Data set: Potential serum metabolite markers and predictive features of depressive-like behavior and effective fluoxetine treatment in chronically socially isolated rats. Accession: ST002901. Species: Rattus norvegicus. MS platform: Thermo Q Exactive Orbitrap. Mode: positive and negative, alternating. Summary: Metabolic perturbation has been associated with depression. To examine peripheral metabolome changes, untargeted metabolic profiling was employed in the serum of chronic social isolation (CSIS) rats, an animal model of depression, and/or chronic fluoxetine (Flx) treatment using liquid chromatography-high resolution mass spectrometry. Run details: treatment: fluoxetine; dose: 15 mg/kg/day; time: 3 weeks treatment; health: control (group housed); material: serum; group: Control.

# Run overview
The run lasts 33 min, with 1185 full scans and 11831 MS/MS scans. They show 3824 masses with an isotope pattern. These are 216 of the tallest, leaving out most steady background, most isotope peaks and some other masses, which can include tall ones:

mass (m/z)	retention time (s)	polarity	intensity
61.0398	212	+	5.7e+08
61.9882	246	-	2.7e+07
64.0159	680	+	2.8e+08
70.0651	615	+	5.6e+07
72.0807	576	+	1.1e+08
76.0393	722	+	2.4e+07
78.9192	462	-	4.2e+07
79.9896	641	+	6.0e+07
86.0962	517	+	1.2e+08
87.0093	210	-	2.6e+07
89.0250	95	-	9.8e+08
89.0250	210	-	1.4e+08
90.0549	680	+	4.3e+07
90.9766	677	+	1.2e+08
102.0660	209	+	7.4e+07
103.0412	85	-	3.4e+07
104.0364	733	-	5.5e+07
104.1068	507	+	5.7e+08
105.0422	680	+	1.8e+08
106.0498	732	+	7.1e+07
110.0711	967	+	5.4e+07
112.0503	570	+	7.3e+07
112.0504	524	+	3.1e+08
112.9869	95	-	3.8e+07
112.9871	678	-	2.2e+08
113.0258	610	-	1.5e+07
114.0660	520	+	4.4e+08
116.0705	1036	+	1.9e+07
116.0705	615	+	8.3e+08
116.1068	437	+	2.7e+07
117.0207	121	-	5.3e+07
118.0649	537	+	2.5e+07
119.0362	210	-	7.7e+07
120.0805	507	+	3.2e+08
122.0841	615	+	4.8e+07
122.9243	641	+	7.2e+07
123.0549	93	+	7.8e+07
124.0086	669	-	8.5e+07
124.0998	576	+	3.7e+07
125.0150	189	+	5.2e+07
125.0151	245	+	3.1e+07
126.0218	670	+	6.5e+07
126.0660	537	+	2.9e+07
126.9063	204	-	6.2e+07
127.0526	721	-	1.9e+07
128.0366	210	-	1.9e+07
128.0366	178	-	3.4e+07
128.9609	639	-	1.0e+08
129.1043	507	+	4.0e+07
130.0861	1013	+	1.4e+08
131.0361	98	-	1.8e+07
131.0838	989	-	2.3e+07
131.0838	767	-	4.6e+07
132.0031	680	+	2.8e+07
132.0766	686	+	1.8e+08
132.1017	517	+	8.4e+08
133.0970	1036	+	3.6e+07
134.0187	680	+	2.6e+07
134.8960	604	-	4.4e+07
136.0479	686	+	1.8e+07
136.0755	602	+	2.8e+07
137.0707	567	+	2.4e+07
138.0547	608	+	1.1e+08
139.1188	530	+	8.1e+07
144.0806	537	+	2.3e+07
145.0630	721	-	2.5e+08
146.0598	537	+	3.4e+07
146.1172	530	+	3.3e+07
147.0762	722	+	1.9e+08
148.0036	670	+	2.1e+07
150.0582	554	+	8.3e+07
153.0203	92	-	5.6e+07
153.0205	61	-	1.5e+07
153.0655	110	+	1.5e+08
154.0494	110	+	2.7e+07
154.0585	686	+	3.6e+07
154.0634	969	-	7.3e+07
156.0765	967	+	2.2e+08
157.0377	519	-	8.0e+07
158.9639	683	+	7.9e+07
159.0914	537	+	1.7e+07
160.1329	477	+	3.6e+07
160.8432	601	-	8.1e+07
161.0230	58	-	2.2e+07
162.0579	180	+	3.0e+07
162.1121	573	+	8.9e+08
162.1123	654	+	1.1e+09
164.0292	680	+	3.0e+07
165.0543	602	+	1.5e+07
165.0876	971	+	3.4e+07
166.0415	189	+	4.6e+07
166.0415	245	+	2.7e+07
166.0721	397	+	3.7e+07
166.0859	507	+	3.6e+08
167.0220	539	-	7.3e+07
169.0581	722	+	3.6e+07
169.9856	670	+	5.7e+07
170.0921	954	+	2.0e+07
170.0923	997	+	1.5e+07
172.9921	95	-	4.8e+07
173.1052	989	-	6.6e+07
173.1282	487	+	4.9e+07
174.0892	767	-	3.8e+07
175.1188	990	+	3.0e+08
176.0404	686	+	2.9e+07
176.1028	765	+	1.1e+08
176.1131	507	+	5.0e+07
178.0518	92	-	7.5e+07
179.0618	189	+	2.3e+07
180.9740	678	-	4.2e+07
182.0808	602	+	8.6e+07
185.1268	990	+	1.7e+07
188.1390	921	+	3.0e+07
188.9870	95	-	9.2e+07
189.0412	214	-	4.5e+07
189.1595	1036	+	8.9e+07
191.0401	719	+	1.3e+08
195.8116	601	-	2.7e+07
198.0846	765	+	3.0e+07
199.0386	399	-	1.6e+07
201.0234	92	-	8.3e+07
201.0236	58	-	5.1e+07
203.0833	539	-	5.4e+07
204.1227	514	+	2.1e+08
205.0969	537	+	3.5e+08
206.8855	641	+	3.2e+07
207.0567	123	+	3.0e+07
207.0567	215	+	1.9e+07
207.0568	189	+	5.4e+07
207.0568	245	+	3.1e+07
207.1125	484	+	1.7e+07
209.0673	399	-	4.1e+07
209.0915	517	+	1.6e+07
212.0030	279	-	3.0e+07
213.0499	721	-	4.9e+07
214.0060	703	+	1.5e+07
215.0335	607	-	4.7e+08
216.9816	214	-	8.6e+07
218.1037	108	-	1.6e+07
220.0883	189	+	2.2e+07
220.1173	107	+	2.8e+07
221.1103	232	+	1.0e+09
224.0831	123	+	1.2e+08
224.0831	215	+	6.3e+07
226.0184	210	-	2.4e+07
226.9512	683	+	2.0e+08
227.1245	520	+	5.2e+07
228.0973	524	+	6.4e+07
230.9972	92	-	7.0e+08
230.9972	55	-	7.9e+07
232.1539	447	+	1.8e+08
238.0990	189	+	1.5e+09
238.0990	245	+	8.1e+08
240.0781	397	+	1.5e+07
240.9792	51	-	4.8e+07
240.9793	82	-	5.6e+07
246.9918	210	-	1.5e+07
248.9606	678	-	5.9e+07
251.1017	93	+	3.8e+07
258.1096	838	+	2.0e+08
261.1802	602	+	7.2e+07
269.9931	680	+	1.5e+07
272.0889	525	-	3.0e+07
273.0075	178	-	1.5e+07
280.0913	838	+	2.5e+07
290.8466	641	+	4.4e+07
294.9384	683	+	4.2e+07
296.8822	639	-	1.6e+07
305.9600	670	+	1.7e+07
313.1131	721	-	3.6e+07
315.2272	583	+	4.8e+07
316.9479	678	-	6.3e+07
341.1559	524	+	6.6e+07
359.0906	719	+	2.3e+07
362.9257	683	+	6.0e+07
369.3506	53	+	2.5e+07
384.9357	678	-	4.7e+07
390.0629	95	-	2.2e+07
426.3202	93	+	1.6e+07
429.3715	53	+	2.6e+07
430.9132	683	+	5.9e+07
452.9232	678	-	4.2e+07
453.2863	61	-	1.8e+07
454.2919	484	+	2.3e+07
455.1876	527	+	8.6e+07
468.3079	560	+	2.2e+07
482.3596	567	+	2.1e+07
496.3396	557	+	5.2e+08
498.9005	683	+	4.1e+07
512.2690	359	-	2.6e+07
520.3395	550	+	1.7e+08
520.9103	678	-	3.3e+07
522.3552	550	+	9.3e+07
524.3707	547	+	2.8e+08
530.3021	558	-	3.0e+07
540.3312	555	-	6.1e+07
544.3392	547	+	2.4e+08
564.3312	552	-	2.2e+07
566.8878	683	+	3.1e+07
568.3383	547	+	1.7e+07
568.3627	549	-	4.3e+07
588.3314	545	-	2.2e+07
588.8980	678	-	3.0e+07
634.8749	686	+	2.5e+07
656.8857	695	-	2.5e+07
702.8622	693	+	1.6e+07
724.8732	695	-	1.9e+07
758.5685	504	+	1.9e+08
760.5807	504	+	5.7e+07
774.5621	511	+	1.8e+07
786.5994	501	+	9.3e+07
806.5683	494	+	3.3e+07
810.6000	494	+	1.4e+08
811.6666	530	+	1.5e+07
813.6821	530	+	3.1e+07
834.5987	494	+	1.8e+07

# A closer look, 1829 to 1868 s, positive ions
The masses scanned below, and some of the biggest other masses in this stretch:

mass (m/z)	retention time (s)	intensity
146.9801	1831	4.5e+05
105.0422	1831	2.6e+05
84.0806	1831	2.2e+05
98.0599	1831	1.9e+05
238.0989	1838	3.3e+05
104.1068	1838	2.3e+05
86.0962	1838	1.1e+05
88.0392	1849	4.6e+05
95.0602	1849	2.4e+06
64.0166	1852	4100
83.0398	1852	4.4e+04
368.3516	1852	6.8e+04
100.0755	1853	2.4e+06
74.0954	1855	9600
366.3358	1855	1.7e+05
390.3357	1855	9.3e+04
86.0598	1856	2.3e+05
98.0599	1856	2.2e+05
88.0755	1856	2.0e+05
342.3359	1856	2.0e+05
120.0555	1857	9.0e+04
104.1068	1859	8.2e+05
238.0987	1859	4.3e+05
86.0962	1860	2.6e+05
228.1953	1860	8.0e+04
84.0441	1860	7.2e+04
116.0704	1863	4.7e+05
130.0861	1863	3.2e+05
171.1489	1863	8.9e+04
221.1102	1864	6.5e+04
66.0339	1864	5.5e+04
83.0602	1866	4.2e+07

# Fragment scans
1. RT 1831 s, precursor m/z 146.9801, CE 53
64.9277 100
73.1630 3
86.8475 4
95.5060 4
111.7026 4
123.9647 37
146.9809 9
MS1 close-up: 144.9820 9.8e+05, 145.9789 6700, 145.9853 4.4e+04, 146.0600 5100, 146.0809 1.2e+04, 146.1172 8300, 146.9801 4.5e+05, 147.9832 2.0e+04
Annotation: Reads as inorganic or metal-containing ion.

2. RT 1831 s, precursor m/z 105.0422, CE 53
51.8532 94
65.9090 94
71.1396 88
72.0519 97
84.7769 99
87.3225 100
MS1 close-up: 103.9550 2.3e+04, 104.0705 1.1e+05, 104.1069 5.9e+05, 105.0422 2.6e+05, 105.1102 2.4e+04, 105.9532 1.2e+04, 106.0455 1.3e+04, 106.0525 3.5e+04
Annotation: The ion is C4H6N2Na+. Another ion of the same compound would help confirm this. Much of the strong signal is not assigned to this ion.

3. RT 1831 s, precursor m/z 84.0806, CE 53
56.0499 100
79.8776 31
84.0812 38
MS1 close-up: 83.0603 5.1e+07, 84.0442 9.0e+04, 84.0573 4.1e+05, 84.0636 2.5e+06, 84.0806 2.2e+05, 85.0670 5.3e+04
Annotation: The ion is C5H10N+. A better scan would help confirm this. The spectrum may be mixed.
Candidates for C5H11NO [M+H-H2O]+, with the chance of each: N-Butylformamide, CCCCNC=O (0.16); Diethylformamide, CCN(C=O)CC (0.03); other (0.81)
Peaks: m/z 84.0812 precursor; m/z 56.0499 C3H6N+

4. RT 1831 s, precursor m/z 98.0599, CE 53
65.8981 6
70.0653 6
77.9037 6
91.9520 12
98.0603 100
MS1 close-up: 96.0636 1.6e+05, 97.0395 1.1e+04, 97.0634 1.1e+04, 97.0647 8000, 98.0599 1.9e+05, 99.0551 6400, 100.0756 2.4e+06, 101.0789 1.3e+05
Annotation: Best ion formula, uncertain: C5H8NO+.

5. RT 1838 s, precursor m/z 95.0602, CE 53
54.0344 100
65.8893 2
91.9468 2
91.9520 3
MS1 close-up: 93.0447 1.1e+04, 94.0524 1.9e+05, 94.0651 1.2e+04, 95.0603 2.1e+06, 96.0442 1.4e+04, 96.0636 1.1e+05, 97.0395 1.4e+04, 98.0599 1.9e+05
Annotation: The ion is C5H7N2+.
Peaks: m/z 54.0344 C3H4N+

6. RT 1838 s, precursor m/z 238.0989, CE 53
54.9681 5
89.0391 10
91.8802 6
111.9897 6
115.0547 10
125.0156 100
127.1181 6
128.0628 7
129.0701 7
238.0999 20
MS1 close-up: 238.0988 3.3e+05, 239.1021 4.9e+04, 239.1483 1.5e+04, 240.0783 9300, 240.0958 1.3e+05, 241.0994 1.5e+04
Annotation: The ion is C13H17ClNO+. Likely class: Benzene and substituted derivatives.
Peaks: m/z 238.0999 precursor; m/z 129.0701 C10H9+; m/z 125.0156 C7H6Cl+; m/z 115.0547 C9H7+; m/z 89.0391 C7H5+

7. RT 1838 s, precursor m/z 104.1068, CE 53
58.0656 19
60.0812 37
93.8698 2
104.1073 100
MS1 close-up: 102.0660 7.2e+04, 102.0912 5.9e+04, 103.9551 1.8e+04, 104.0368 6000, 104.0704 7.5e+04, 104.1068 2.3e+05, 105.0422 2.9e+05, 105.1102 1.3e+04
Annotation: The ion is C5H14NO+. Likely class: Organonitrogen compounds.
Peaks: m/z 104.1073 precursor; m/z 60.0812 C3H10N+; m/z 58.0656 C3H8N+

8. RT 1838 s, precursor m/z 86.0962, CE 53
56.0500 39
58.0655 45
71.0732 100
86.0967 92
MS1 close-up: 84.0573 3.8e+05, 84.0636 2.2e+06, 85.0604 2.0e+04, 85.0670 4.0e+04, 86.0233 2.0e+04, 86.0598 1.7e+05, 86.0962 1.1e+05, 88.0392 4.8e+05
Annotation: The ion is C5H12N+. Likely class: Organonitrogen compounds.
Peaks: m/z 86.0967 precursor; m/z 58.0655 C3H8N+; m/z 56.0500 C3H6N+

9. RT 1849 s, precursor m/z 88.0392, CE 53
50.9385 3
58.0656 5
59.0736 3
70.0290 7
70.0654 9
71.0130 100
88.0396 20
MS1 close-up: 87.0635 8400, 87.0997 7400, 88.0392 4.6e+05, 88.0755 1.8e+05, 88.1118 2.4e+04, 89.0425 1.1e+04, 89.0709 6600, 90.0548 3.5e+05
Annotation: The ion is C3H6NO2+.
Peaks: m/z 88.0396 precursor; m/z 71.0130 C3H3O2+; m/z 70.0290 C3H4NO+

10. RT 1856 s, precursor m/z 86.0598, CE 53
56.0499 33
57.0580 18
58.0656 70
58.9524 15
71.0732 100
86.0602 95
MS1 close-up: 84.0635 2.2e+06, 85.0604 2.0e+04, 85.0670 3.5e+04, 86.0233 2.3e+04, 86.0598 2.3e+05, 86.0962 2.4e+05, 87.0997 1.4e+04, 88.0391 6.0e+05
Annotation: Ion C4H8NO+, likely [M+H]+ of C4H7NO; structure open. The spectrum may be mixed.
Candidates for C4H7NO [M+H]+, with the chance of each: 2-Pyrrolidinone, OC1=NCCC1 (0.13); 1-(aziridin-1-yl)ethanone, CC(=O)N1CC1 (0.04); other (0.83)
Peaks: m/z 86.0602 precursor; m/z 58.0656 C3H8N+; m/z 56.0499 C3H6N+

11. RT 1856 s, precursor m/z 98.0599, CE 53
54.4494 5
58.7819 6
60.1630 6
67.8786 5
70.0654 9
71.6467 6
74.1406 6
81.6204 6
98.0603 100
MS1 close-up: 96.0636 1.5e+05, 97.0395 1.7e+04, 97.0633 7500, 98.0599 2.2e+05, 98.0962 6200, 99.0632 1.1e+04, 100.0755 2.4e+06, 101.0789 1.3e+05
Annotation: The ion is C5H8NO+. A better scan would help confirm this.

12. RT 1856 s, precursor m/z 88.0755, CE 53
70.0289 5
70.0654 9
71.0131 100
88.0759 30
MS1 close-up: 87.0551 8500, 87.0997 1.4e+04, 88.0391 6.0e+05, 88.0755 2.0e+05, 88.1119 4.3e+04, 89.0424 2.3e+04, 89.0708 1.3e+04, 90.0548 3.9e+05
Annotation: The ion is C4H10NO+. A better scan would help confirm this. Much of the strong signal is not assigned to this ion. The spectrum may be mixed.

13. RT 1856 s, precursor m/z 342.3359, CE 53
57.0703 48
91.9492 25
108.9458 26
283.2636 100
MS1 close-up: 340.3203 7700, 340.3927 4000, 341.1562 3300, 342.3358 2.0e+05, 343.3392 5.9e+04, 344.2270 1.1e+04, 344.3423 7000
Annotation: The ion is C21H44NO2+.
Peaks: m/z 283.2636 C18H35O2+; m/z 57.0703 C4H9+

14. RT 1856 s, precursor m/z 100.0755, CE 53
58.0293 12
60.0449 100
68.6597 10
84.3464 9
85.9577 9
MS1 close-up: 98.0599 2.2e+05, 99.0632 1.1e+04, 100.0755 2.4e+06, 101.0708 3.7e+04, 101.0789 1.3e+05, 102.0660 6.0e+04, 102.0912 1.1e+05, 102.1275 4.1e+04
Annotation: The ion is C5H10NO+.
Candidates for C5H9NO [M+H]+, with the chance of each: alpha-Valerolactam, CCCC1NC1=O (0.12); 3-propan-2-ylaziridin-2-one, CC(C)C1NC1=O (0.04); other (0.84)
Peaks: m/z 60.0449 C2H6NO+; m/z 58.0293 C2H4NO+

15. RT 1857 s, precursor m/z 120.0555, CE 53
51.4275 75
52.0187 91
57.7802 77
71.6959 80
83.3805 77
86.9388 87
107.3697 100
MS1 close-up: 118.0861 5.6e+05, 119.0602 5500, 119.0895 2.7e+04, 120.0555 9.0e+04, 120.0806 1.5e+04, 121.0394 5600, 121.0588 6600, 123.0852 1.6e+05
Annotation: Best ion formula, uncertain: C6H6N3+. A better scan would help confirm this. Much of the strong signal is not assigned to this ion.

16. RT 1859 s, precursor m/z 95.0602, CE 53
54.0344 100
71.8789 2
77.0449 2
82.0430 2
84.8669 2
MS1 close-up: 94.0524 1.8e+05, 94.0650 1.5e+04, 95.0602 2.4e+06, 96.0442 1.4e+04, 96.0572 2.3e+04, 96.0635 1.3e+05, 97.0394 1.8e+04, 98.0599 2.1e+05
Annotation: The ion is C5H7N2+.
Peaks: m/z 54.0344 C3H4N+

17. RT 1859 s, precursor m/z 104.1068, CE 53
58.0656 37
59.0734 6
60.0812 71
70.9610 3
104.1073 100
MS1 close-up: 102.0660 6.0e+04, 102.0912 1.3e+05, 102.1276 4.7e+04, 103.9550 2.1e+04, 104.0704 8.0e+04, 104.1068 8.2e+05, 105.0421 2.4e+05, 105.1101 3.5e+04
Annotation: [M]+ of C5H14NO; best candidate, uncertain: Choline, C[N+](C)(C)CCO. Likely class: Organonitrogen compounds.
Candidates for C5H14NO [M]+, with the chance of each: Choline, C[N+](C)(C)CCO (0.67); other (0.33)
Peaks: m/z 104.1073 precursor; m/z 60.0812 C3H10N+; m/z 58.0656 C3H8N+

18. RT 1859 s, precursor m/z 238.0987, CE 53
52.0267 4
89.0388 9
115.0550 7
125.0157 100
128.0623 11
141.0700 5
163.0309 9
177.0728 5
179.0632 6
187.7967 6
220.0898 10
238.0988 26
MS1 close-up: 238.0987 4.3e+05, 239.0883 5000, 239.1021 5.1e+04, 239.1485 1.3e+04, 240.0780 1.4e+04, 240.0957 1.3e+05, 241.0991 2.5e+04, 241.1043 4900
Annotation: C13H16ClNO, [M+H]+: Ketamine or an isomer (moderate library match). C1CCCC(NC)(c2ccccc2Cl)C1=O. Class: Benzenoids > Benzene and substituted derivatives.
Peaks: m/z 238.0988 precursor; m/z 163.0309 C10H8Cl+; m/z 141.0700 C11H9+; m/z 128.0623 C10H8+•; m/z 125.0157 C7H6Cl+; m/z 115.0550 C9H7+; m/z 89.0388 C7H5+

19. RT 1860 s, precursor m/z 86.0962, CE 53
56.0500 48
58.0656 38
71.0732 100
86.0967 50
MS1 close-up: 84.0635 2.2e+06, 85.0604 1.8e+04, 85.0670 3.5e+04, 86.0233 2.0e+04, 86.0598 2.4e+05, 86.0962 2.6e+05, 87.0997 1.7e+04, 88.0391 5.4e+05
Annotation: The ion is C5H12N+. Likely class: Organonitrogen compounds.
Peaks: m/z 86.0967 precursor; m/z 58.0656 C3H8N+; m/z 56.0500 C3H6N+

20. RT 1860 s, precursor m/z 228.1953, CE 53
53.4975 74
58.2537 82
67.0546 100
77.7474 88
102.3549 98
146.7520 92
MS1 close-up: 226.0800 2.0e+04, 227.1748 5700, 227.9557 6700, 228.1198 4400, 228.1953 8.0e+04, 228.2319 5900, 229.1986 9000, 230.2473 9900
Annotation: The ion is C13H26NO2+. A better scan would help confirm this. Much of the strong signal is not assigned to this ion.

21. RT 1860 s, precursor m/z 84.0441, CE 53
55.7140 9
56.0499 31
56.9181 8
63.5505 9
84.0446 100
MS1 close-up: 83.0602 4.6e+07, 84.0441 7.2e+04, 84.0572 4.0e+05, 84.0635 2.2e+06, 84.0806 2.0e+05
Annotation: Ion C4H6NO+, likely [M+H]+ of C4H5NO; structure open. The spectrum may be mixed.
Peaks: m/z 84.0446 precursor; m/z 56.0499 C3H6N+

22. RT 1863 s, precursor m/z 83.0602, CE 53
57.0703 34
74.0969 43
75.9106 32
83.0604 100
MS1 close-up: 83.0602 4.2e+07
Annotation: Best ion formula, uncertain: C4H7N2+. Much of the strong signal is not assigned to this ion.

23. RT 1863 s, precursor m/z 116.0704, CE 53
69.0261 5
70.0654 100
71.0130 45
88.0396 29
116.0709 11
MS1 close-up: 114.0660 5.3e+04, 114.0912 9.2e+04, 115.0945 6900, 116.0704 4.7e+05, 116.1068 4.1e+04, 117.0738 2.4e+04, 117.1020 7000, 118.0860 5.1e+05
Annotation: [M+H]+ of C5H9NO2; best candidate, uncertain: Proline, O=C(O)C1CCCN1. Likely class: Carboxylic acids and derivatives.
Candidates for C5H9NO2 [M+H]+, with the chance of each: Proline, O=C(O)C1CCCN1 (0.59); other (0.41)
Peaks: m/z 116.0709 precursor; m/z 88.0396 C3H6NO2+; m/z 71.0130 C3H3O2+; m/z 70.0654 C4H8N+

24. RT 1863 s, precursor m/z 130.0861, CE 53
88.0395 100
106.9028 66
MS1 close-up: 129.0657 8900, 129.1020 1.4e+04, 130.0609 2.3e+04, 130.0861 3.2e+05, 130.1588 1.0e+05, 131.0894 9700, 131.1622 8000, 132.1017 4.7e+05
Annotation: Ion C6H12NO2+, likely [M+H]+ of C6H11NO2; structure open. A better scan would help confirm this.
Candidates for C6H11NO2 [M+H]+, with the chance of each: CC(C)NC(=O)C=CO (in silico) (0.08); 3-propoxyprop-2-enamide, CCCOC=CC(N)=O (0.03); 3-hydroxy-N-propylprop-2-enamide, CCCNC(=O)C=CO (0.03); other (0.86)
Peaks: m/z 88.0395 C3H6NO2+

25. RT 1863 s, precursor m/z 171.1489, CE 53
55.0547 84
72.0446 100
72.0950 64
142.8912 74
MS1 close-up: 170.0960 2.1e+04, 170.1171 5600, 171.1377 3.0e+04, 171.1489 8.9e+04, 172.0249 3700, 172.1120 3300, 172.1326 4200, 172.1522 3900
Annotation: Ion C9H19N2O+, likely [M+H]+ of C9H18N2O; structure open.
Candidates for C9H18N2O [M+H]+, with the chance of each: 3-Cyclohexyl-1,1-dimethylurea, CN(C)C(=O)NC1CCCCC1 (0.25); other (0.75)
Peaks: m/z 72.0446 C3H6NO+; m/z 55.0547 C4H7+

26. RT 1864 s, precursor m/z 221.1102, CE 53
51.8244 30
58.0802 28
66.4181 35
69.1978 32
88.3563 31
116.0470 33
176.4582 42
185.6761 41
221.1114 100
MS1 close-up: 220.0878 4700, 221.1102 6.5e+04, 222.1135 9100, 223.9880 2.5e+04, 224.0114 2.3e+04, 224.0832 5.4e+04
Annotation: The ion is C12H17N2S+. A better scan would help confirm this. Much of the strong signal is not assigned to this ion.

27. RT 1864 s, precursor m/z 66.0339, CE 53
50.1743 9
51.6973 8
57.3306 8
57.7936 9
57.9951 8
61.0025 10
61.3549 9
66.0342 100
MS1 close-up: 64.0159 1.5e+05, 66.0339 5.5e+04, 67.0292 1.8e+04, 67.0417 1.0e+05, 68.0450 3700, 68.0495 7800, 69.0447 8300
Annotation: Best ion formula, uncertain: C4H4N+. Another ion of the same compound would help confirm this.

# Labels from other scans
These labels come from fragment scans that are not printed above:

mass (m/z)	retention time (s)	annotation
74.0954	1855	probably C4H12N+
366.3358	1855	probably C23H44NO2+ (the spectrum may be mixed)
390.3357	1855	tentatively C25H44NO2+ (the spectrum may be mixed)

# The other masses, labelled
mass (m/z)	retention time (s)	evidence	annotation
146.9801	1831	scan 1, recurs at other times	probably an inorganic or metal-containing ion (perhaps background, or a peak's tail)
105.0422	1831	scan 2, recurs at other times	probably C4H6N2Na+ (the spectrum may be mixed) (perhaps background, or a peak's tail)
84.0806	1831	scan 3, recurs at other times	probably C5H10N+ (the spectrum may be mixed) (perhaps background, or a peak's tail)
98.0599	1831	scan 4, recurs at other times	tentatively C5H8NO+ (perhaps background, or a peak's tail)
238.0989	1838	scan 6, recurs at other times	C13H17ClNO+ (perhaps background, or a peak's tail)
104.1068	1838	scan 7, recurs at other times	C5H14NO+ (perhaps background, or a peak's tail)
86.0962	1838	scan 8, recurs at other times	C5H12N+ (perhaps background, or a peak's tail)
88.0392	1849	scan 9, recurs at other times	C3H6NO2+ (perhaps background, or a peak's tail)
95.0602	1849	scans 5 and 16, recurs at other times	C5H7N2+ (perhaps background, or a peak's tail)
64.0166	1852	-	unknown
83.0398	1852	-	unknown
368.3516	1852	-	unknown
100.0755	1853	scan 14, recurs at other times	C5H10NO+ (perhaps background, or a peak's tail)
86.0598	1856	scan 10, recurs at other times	probably C4H7NO [M+H]+ (the spectrum may be mixed) (perhaps background, or a peak's tail)
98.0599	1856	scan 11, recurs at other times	probably C5H8NO+ (perhaps background, or a peak's tail)
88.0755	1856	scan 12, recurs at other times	probably C4H10NO+ (the spectrum may be mixed) (perhaps background, or a peak's tail)
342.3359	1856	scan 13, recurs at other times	C21H44NO2+ (perhaps background, or a peak's tail)
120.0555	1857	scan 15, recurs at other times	tentatively C6H6N3+ (the spectrum may be mixed) (perhaps background, or a peak's tail)
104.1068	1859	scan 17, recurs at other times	tentatively Choline, C5H14NO [M]+ (perhaps background, or a peak's tail)
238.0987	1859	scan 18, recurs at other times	tentatively Ketamine or an isomer, C13H16ClNO [M+H]+ (perhaps background, or a peak's tail)
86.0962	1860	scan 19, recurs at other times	C5H12N+ (perhaps background, or a peak's tail)
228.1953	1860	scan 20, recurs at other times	probably C13H26NO2+ (the spectrum may be mixed) (perhaps background, or a peak's tail)
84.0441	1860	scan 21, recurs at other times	probably C4H5NO [M+H]+ (the spectrum may be mixed) (perhaps background, or a peak's tail)
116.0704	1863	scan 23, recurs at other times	tentatively Proline, C5H9NO2 [M+H]+ (perhaps background, or a peak's tail)
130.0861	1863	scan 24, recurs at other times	probably C6H11NO2 [M+H]+ (perhaps background, or a peak's tail)
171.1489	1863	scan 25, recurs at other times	probably C9H18N2O [M+H]+ (perhaps background, or a peak's tail)
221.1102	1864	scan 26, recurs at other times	probably C12H17N2S+ (the spectrum may be mixed) (perhaps background, or a peak's tail)
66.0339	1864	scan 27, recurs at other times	tentatively C4H4N+ (perhaps background, or a peak's tail)
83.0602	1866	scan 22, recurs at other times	tentatively C4H7N2+ (the spectrum may be mixed) (perhaps background, or a peak's tail)